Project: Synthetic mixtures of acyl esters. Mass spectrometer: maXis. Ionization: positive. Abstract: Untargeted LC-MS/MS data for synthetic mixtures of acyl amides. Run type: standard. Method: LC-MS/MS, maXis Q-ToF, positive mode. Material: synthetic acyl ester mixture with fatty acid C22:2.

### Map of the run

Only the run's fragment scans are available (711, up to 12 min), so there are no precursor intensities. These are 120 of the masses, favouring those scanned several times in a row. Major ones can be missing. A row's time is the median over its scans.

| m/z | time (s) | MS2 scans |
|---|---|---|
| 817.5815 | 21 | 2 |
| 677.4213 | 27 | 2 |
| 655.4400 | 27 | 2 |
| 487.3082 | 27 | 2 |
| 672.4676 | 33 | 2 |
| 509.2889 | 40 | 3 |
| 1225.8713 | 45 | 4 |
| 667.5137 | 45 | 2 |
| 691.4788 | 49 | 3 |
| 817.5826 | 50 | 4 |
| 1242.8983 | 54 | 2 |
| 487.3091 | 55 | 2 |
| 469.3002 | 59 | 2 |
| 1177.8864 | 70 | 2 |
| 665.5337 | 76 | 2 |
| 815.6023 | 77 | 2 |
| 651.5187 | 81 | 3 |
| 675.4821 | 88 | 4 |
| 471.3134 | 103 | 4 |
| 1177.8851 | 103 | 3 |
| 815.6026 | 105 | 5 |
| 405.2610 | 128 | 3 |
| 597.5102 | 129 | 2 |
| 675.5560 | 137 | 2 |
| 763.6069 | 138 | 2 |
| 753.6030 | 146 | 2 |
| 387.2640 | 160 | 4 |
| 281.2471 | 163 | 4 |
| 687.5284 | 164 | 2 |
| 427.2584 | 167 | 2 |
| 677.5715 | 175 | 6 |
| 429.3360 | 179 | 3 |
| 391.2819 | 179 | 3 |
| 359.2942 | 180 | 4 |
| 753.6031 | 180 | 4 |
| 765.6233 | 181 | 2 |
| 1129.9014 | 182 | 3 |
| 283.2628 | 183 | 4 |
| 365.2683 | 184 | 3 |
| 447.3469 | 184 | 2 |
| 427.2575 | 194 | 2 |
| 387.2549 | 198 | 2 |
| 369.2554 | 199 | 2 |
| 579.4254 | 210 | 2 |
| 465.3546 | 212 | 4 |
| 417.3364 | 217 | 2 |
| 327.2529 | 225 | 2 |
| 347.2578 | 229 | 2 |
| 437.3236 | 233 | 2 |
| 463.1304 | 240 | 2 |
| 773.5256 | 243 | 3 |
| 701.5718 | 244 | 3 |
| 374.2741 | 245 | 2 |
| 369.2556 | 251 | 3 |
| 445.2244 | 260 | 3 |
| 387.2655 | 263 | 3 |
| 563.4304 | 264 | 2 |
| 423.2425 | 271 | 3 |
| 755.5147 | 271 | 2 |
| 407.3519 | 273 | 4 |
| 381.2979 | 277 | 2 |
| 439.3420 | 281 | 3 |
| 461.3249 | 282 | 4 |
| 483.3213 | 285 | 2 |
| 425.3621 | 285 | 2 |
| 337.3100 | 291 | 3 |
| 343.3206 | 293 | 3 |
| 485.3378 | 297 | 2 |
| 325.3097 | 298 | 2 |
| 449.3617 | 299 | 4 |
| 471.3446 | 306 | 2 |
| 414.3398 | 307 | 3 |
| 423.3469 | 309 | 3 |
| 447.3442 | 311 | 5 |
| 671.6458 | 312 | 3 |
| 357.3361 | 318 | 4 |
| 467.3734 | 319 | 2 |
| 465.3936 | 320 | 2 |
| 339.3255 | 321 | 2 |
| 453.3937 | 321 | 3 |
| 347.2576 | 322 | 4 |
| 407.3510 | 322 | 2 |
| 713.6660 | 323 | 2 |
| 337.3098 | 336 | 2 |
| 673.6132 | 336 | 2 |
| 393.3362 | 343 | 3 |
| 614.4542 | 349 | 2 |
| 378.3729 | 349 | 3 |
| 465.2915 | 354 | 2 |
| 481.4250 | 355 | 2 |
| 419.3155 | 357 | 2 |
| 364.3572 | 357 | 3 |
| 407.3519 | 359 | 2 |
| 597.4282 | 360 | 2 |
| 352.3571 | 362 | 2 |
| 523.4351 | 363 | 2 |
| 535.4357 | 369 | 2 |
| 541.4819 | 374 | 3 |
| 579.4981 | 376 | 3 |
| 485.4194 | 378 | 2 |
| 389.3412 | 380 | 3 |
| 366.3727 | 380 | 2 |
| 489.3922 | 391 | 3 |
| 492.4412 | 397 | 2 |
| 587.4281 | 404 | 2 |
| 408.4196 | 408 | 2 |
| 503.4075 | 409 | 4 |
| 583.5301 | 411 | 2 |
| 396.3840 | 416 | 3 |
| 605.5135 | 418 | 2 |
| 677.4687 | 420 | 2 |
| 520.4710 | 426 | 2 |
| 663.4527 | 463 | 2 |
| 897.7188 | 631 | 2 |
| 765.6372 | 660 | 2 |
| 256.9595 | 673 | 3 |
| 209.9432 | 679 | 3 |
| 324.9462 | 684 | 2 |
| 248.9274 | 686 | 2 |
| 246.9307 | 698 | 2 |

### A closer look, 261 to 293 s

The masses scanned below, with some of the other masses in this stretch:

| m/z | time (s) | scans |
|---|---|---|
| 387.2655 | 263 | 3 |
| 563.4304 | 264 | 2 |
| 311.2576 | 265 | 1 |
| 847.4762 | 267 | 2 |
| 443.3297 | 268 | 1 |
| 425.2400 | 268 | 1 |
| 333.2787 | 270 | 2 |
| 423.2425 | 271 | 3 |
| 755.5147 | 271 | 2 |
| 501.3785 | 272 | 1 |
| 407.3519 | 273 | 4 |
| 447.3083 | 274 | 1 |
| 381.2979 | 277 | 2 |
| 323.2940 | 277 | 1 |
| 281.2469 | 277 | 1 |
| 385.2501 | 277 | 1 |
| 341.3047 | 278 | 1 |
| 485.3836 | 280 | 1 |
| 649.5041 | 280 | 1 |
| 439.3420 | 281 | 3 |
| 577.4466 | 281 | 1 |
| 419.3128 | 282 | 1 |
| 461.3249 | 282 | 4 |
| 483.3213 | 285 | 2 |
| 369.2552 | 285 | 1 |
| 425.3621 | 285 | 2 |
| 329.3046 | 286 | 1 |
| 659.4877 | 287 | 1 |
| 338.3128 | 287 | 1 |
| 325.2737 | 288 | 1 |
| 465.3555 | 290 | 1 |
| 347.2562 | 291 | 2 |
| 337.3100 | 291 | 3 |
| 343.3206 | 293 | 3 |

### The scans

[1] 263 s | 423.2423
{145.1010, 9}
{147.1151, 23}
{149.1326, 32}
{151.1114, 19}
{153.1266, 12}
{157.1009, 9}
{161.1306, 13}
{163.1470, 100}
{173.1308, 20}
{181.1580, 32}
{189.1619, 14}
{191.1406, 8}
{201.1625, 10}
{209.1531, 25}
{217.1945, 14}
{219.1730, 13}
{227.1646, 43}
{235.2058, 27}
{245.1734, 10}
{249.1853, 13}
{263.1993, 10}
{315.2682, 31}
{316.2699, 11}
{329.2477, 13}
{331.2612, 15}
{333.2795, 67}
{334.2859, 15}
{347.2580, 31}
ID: Low-mass fragments fit 157.1009 C12H13+.

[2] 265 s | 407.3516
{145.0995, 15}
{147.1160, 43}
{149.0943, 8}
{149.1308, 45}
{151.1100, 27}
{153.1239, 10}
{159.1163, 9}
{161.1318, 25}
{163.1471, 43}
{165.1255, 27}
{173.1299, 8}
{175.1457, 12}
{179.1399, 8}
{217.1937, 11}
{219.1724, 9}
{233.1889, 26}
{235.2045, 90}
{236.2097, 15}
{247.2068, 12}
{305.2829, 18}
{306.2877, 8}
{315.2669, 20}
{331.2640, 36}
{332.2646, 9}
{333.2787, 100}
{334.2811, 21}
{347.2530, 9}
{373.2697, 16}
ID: C26H47O3+; most likely C26H46O3 as [M+H]+. No structure assigned. Confidence 0.83.
Assigned peaks:
  305.2829 = C21H37O+ (C5H10O2 lost)
  235.2045 = C16H27O+ (C10H20O2 lost)
  233.1889 = C16H25O+ (C10H22O2 lost)
  217.1937 = C16H25+ (C10H22O3 lost)
  159.1163 = C12H15+

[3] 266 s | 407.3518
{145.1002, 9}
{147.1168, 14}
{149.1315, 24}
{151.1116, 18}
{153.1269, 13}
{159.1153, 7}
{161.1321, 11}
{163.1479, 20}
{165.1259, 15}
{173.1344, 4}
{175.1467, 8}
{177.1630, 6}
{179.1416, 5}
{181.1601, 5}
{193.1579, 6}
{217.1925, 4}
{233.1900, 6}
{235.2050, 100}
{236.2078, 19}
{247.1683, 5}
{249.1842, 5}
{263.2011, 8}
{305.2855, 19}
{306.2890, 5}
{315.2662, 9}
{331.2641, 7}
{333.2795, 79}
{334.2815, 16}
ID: C26H47O3+; most likely C26H46O3 as [M+H]+. No structure assigned. Confidence 0.84.
Assigned peaks:
  263.2011 = C17H27O2+ (C9H20O lost)
  249.1842 = C16H25O2+ (C10H22O lost)
  235.2050 = C16H27O+ (C10H20O2 lost)
  233.1900 = C16H25O+ (C10H22O2 lost)
  193.1579 = C13H21O+

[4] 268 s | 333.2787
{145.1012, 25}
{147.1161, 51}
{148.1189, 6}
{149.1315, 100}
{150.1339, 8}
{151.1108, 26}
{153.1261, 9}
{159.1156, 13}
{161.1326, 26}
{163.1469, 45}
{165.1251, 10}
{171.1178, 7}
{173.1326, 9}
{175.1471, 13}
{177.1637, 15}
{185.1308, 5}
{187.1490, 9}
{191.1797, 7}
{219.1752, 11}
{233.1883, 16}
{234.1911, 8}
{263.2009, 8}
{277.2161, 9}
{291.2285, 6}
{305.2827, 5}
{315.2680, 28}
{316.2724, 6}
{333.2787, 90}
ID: The ion is C22H37O2+. Confidence 1.00.
Assigned peaks:
  315.2680 = C22H35O+ (H2O lost)
  305.2827 = C21H37O+ (CO lost)
  277.2161 = C18H29O2+ (C4H8 lost)
  263.2009 = C17H27O2+ (C5H10 lost)
  191.1797 = C14H23+ (C8H14O2 lost)
  173.1326 = C13H17+ (C9H20O2 lost)
  159.1156 = C12H15+ (C10H22O2 lost)

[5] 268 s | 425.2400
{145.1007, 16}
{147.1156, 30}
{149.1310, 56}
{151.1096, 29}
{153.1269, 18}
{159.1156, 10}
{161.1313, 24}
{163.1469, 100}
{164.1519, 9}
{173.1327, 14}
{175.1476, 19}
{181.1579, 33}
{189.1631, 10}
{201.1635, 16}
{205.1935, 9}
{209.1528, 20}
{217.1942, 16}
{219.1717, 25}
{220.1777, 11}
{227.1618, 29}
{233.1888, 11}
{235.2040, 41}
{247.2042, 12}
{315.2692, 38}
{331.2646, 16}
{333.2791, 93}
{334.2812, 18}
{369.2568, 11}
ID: Low-mass fragments fit 173.1327 C13H17+.

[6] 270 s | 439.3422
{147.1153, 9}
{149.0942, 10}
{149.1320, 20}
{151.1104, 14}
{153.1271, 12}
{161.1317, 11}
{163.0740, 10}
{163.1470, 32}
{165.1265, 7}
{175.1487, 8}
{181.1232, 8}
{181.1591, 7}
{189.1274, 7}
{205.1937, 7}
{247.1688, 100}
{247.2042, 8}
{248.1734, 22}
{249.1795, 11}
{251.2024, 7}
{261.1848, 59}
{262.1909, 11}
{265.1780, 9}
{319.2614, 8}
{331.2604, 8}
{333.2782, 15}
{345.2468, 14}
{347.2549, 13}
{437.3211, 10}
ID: The ion is C26H47O5+. A better scan would help confirm this. Much of the strong signal is not assigned to this ion.

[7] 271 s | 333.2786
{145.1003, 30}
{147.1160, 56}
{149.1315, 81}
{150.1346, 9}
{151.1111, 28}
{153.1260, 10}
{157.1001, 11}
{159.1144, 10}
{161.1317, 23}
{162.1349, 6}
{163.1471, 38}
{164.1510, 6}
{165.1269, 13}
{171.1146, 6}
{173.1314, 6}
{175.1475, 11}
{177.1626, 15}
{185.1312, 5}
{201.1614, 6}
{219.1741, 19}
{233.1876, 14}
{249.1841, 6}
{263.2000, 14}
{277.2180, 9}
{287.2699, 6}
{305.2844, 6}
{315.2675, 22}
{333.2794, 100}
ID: The ion is C22H37O2+. Confidence 1.00.
Assigned peaks:
  315.2675 = C22H35O+ (H2O lost)
  305.2844 = C21H37O+ (CO lost)
  263.2000 = C17H27O2+ (C5H10 lost)
  249.1841 = C16H25O2+ (C6H12 lost)
  219.1741 = C15H23O+ (C7H14O lost)
  173.1314 = C13H17+ (C9H20O2 lost)
  165.1269 = C11H17O+ (C11H20O lost)
  157.1001 = C12H13+

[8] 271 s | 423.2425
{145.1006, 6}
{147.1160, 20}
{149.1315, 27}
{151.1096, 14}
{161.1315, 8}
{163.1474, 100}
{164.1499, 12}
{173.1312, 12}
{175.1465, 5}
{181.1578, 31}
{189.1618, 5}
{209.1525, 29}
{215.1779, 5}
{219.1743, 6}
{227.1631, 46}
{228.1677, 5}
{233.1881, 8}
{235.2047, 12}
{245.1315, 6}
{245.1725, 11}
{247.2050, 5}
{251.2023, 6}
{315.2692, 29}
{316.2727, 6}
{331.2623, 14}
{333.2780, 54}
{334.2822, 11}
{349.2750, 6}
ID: Candidate ion formulas, none certain: C21H35N4O3S+ 0.13.

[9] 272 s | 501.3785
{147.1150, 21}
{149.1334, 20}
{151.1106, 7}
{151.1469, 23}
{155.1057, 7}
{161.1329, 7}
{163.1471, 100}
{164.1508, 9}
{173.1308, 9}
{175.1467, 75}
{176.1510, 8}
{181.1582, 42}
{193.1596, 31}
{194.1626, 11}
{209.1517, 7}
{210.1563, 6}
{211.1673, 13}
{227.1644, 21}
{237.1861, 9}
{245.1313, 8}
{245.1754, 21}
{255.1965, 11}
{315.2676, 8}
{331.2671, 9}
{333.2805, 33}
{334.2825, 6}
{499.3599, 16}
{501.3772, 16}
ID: Ion formula probably C28H53O7+.

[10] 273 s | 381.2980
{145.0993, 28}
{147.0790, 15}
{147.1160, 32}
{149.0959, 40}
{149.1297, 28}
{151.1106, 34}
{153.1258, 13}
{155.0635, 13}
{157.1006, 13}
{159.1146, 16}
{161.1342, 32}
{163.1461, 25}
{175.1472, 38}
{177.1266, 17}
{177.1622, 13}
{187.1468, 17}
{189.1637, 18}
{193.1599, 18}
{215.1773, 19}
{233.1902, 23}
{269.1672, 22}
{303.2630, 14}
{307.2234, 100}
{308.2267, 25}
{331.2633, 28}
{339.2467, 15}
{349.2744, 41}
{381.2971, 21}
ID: Ion formula probably C21H42NaO4+.

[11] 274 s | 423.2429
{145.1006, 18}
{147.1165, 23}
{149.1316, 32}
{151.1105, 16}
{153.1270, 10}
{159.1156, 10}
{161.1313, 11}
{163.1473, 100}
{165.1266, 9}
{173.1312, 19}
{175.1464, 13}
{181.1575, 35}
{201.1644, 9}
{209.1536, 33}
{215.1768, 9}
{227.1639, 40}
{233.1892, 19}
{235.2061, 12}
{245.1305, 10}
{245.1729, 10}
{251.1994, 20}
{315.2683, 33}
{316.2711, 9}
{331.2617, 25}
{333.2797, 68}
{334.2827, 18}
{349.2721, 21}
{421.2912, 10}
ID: Unassigned.

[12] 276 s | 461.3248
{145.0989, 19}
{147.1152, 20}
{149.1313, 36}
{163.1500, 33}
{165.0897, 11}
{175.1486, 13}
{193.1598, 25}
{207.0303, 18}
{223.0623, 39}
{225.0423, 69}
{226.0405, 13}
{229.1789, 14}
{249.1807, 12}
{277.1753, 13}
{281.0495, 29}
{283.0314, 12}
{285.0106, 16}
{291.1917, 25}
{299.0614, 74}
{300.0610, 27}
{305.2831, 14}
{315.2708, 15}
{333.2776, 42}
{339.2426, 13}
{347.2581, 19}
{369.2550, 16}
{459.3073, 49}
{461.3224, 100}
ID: Unassigned.

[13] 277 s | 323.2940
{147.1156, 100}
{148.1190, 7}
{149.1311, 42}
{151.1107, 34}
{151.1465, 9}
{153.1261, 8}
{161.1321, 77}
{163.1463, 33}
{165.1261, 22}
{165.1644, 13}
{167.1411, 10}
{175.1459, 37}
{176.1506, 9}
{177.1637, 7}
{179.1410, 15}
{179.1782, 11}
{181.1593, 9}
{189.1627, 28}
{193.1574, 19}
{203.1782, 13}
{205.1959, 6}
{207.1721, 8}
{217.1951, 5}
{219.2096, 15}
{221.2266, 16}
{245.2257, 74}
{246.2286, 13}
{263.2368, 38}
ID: The ion is C21H39O2+. This ion alone may not settle the call. Confidence 0.91.
Assigned peaks:
  263.2368 = C18H31O+ (C3H8O lost)
  245.2257 = C18H29+
  221.2266 = C16H29+ (C5H10O2 lost)
  219.2096 = C16H27+ (C5H12O2 lost)
  193.1574 = C13H21O+ (C8H18O lost)
  181.1593 = C12H21O+ (C9H18O lost)
  179.1782 = C13H23+ (C8H16O2 lost)
  165.1644 = C12H21+ (C9H18O2 lost)
  165.1261 = C11H17O+ (C10H22O lost)

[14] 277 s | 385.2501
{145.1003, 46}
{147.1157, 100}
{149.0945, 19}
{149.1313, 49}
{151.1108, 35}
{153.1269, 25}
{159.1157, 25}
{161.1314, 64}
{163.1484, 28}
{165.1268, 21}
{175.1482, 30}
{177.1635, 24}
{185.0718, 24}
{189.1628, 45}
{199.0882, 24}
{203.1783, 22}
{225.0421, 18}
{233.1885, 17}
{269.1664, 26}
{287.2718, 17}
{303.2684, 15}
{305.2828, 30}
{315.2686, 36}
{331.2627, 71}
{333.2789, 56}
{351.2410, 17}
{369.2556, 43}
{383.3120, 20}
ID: Precursor loses HPO3 to 305.2828, H3PO4 to 287.2718.

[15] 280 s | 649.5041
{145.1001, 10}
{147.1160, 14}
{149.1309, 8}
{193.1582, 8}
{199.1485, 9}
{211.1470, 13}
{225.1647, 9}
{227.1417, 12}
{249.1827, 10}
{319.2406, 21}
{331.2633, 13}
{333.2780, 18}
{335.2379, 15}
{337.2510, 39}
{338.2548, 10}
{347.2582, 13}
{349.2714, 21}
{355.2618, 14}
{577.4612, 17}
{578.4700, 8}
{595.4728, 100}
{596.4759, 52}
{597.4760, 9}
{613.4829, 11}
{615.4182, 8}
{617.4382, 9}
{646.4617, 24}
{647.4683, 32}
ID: C39H69O7+; most likely C39H68O7 as [M+H]+. No structure assigned. Confidence 0.92. Class: Steroids and steroid derivatives.
Assigned peaks:
  613.4829 = C39H65O5+ (2 H2O lost)
  595.4728 = C39H63O4+ (3 H2O lost)
  577.4612 = C39H61O3+
  355.2618 = C24H35O2+
  349.2714 = C22H37O3+
  347.2582 = C22H35O3+
  337.2510 = C24H33O+
  335.2379 = C24H31O+
  331.2633 = C22H35O2+
  319.2406 = C24H31+
  227.1417 = C16H19O+
  211.1470 = C16H19+
  199.1485 = C15H19+
  193.1582 = C13H21O+
Possible structures for C39H68O7 [M+H]+ (probability):
  CC(CCC(=O)OCCCCCCCCCCCCCCC(=O)O)C1CCC2C3C(O)CC4CC(O)CCC4(C)C3CC(O)C12C (in silico) (0.11)
  CC(CCC(=O)O)C1CCC2C3C(O)CC4CC(O)CC(CCCCCCCCCCCCCCC(=O)O)C4(C)C3CC(O)C12C (in silico) (0.05)
  not listed (0.84)

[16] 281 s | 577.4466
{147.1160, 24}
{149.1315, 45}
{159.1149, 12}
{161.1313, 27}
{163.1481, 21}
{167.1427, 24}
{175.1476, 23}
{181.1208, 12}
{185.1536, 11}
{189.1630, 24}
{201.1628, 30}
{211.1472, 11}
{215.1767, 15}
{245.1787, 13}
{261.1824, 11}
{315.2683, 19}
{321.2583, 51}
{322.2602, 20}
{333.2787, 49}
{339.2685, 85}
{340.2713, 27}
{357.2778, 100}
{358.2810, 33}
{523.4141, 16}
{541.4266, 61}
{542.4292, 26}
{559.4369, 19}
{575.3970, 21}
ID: C35H61O6+; most likely C35H60O6 as [M+H]+. No structure assigned. Confidence 0.92. Class: Steroids and steroid derivatives.
Assigned peaks:
  559.4369 = C35H59O5+ (H2O lost)
  541.4266 = C35H57O4+ (2 H2O lost)
  523.4141 = C35H55O3+ (3 H2O lost)
  357.2778 = C24H37O2+
  315.2683 = C22H35O+
  211.1472 = C16H19+
  201.1628 = C15H21+
  189.1630 = C14H21+
  185.1536 = C11H21O2+
  167.1427 = C11H19O+

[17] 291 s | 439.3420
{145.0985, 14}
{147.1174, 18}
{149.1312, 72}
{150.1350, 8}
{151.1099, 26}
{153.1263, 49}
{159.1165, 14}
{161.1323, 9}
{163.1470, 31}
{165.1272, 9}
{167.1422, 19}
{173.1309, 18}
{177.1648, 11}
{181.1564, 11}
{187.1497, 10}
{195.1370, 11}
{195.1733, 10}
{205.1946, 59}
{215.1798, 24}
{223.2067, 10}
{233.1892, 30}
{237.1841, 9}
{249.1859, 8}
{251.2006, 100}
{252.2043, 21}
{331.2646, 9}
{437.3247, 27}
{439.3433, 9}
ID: Ion formula probably C26H47O5+. Confidence 0.79.
Assigned peaks:
  439.3433 = precursor
  251.2006 = C16H27O2+ (C10H20O3 lost)
  237.1841 = C15H25O2+
  233.1892 = C16H25O+
  215.1798 = C16H23+
  205.1946 = C15H25+
  195.1733 = C13H23O+
  195.1370 = C12H19O2+
  167.1422 = C11H19O+
  165.1272 = C11H17O+
  159.1165 = C12H15+

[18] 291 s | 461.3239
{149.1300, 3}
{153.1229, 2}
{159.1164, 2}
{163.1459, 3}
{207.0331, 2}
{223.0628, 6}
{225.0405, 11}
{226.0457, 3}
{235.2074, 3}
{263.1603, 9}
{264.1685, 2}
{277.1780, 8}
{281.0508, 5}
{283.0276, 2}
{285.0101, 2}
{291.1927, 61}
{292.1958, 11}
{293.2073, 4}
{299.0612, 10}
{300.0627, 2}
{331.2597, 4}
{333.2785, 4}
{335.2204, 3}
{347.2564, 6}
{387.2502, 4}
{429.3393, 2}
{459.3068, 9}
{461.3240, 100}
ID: Ion formula probably C26H46NaO5+. This ion alone may not settle the call. Confidence 0.77.
Assigned peaks:
  461.3240 = precursor
  387.2502 = C22H36NaO4+ (C4H10O lost)
  335.2204 = C20H31O4+
  331.2597 = C20H36NaO2+ (C6H10O3 lost)
  293.2073 = C16H30NaO3+ (C10H16O2 lost)
  291.1927 = C16H28NaO3+ (C10H18O2 lost)
  263.1603 = C14H24NaO3+ (C12H22O2 lost)

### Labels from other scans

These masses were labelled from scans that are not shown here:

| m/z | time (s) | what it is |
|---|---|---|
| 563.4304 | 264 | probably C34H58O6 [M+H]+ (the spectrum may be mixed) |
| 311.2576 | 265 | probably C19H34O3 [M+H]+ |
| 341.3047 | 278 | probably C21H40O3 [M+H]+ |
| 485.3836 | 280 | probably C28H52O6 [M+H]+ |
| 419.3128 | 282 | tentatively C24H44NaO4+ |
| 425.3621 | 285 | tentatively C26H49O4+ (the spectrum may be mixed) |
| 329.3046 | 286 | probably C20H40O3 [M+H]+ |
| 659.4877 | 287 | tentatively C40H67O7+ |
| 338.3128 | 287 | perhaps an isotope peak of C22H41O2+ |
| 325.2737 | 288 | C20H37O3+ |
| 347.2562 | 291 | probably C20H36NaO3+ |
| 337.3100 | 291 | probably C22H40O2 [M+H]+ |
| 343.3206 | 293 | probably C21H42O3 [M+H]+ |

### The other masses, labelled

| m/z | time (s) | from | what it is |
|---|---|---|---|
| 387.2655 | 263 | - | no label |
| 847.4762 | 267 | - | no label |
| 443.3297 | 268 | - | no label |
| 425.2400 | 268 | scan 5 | no label |
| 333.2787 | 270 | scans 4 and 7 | C22H37O2+ |
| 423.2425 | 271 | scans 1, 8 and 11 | no label |
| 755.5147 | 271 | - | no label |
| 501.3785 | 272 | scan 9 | tentatively C28H53O7+ |
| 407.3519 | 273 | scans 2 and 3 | probably C26H46O3 [M+H]+ |
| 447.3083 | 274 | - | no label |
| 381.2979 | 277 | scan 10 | tentatively C21H42NaO4+ |
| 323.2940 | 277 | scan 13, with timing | probably [M+H-H2O]+ of the molecule that gives 341.3047 (C21H40O3) |
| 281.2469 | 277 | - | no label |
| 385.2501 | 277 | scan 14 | no label |
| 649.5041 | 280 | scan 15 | probably C39H68O7 [M+H]+ |
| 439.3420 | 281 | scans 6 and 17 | probably C26H47O5+ (the spectrum may be mixed) |
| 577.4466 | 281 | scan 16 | probably C35H60O6 [M+H]+ |
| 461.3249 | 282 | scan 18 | tentatively C26H46NaO5+ |
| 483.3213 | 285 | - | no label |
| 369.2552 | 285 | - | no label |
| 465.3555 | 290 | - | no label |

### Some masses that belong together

- At 278 s, 2 masses probably come from one molecule, C21H40O3: 341.3047 [M+H]+ and 323.2940 [M+H-H2O]+.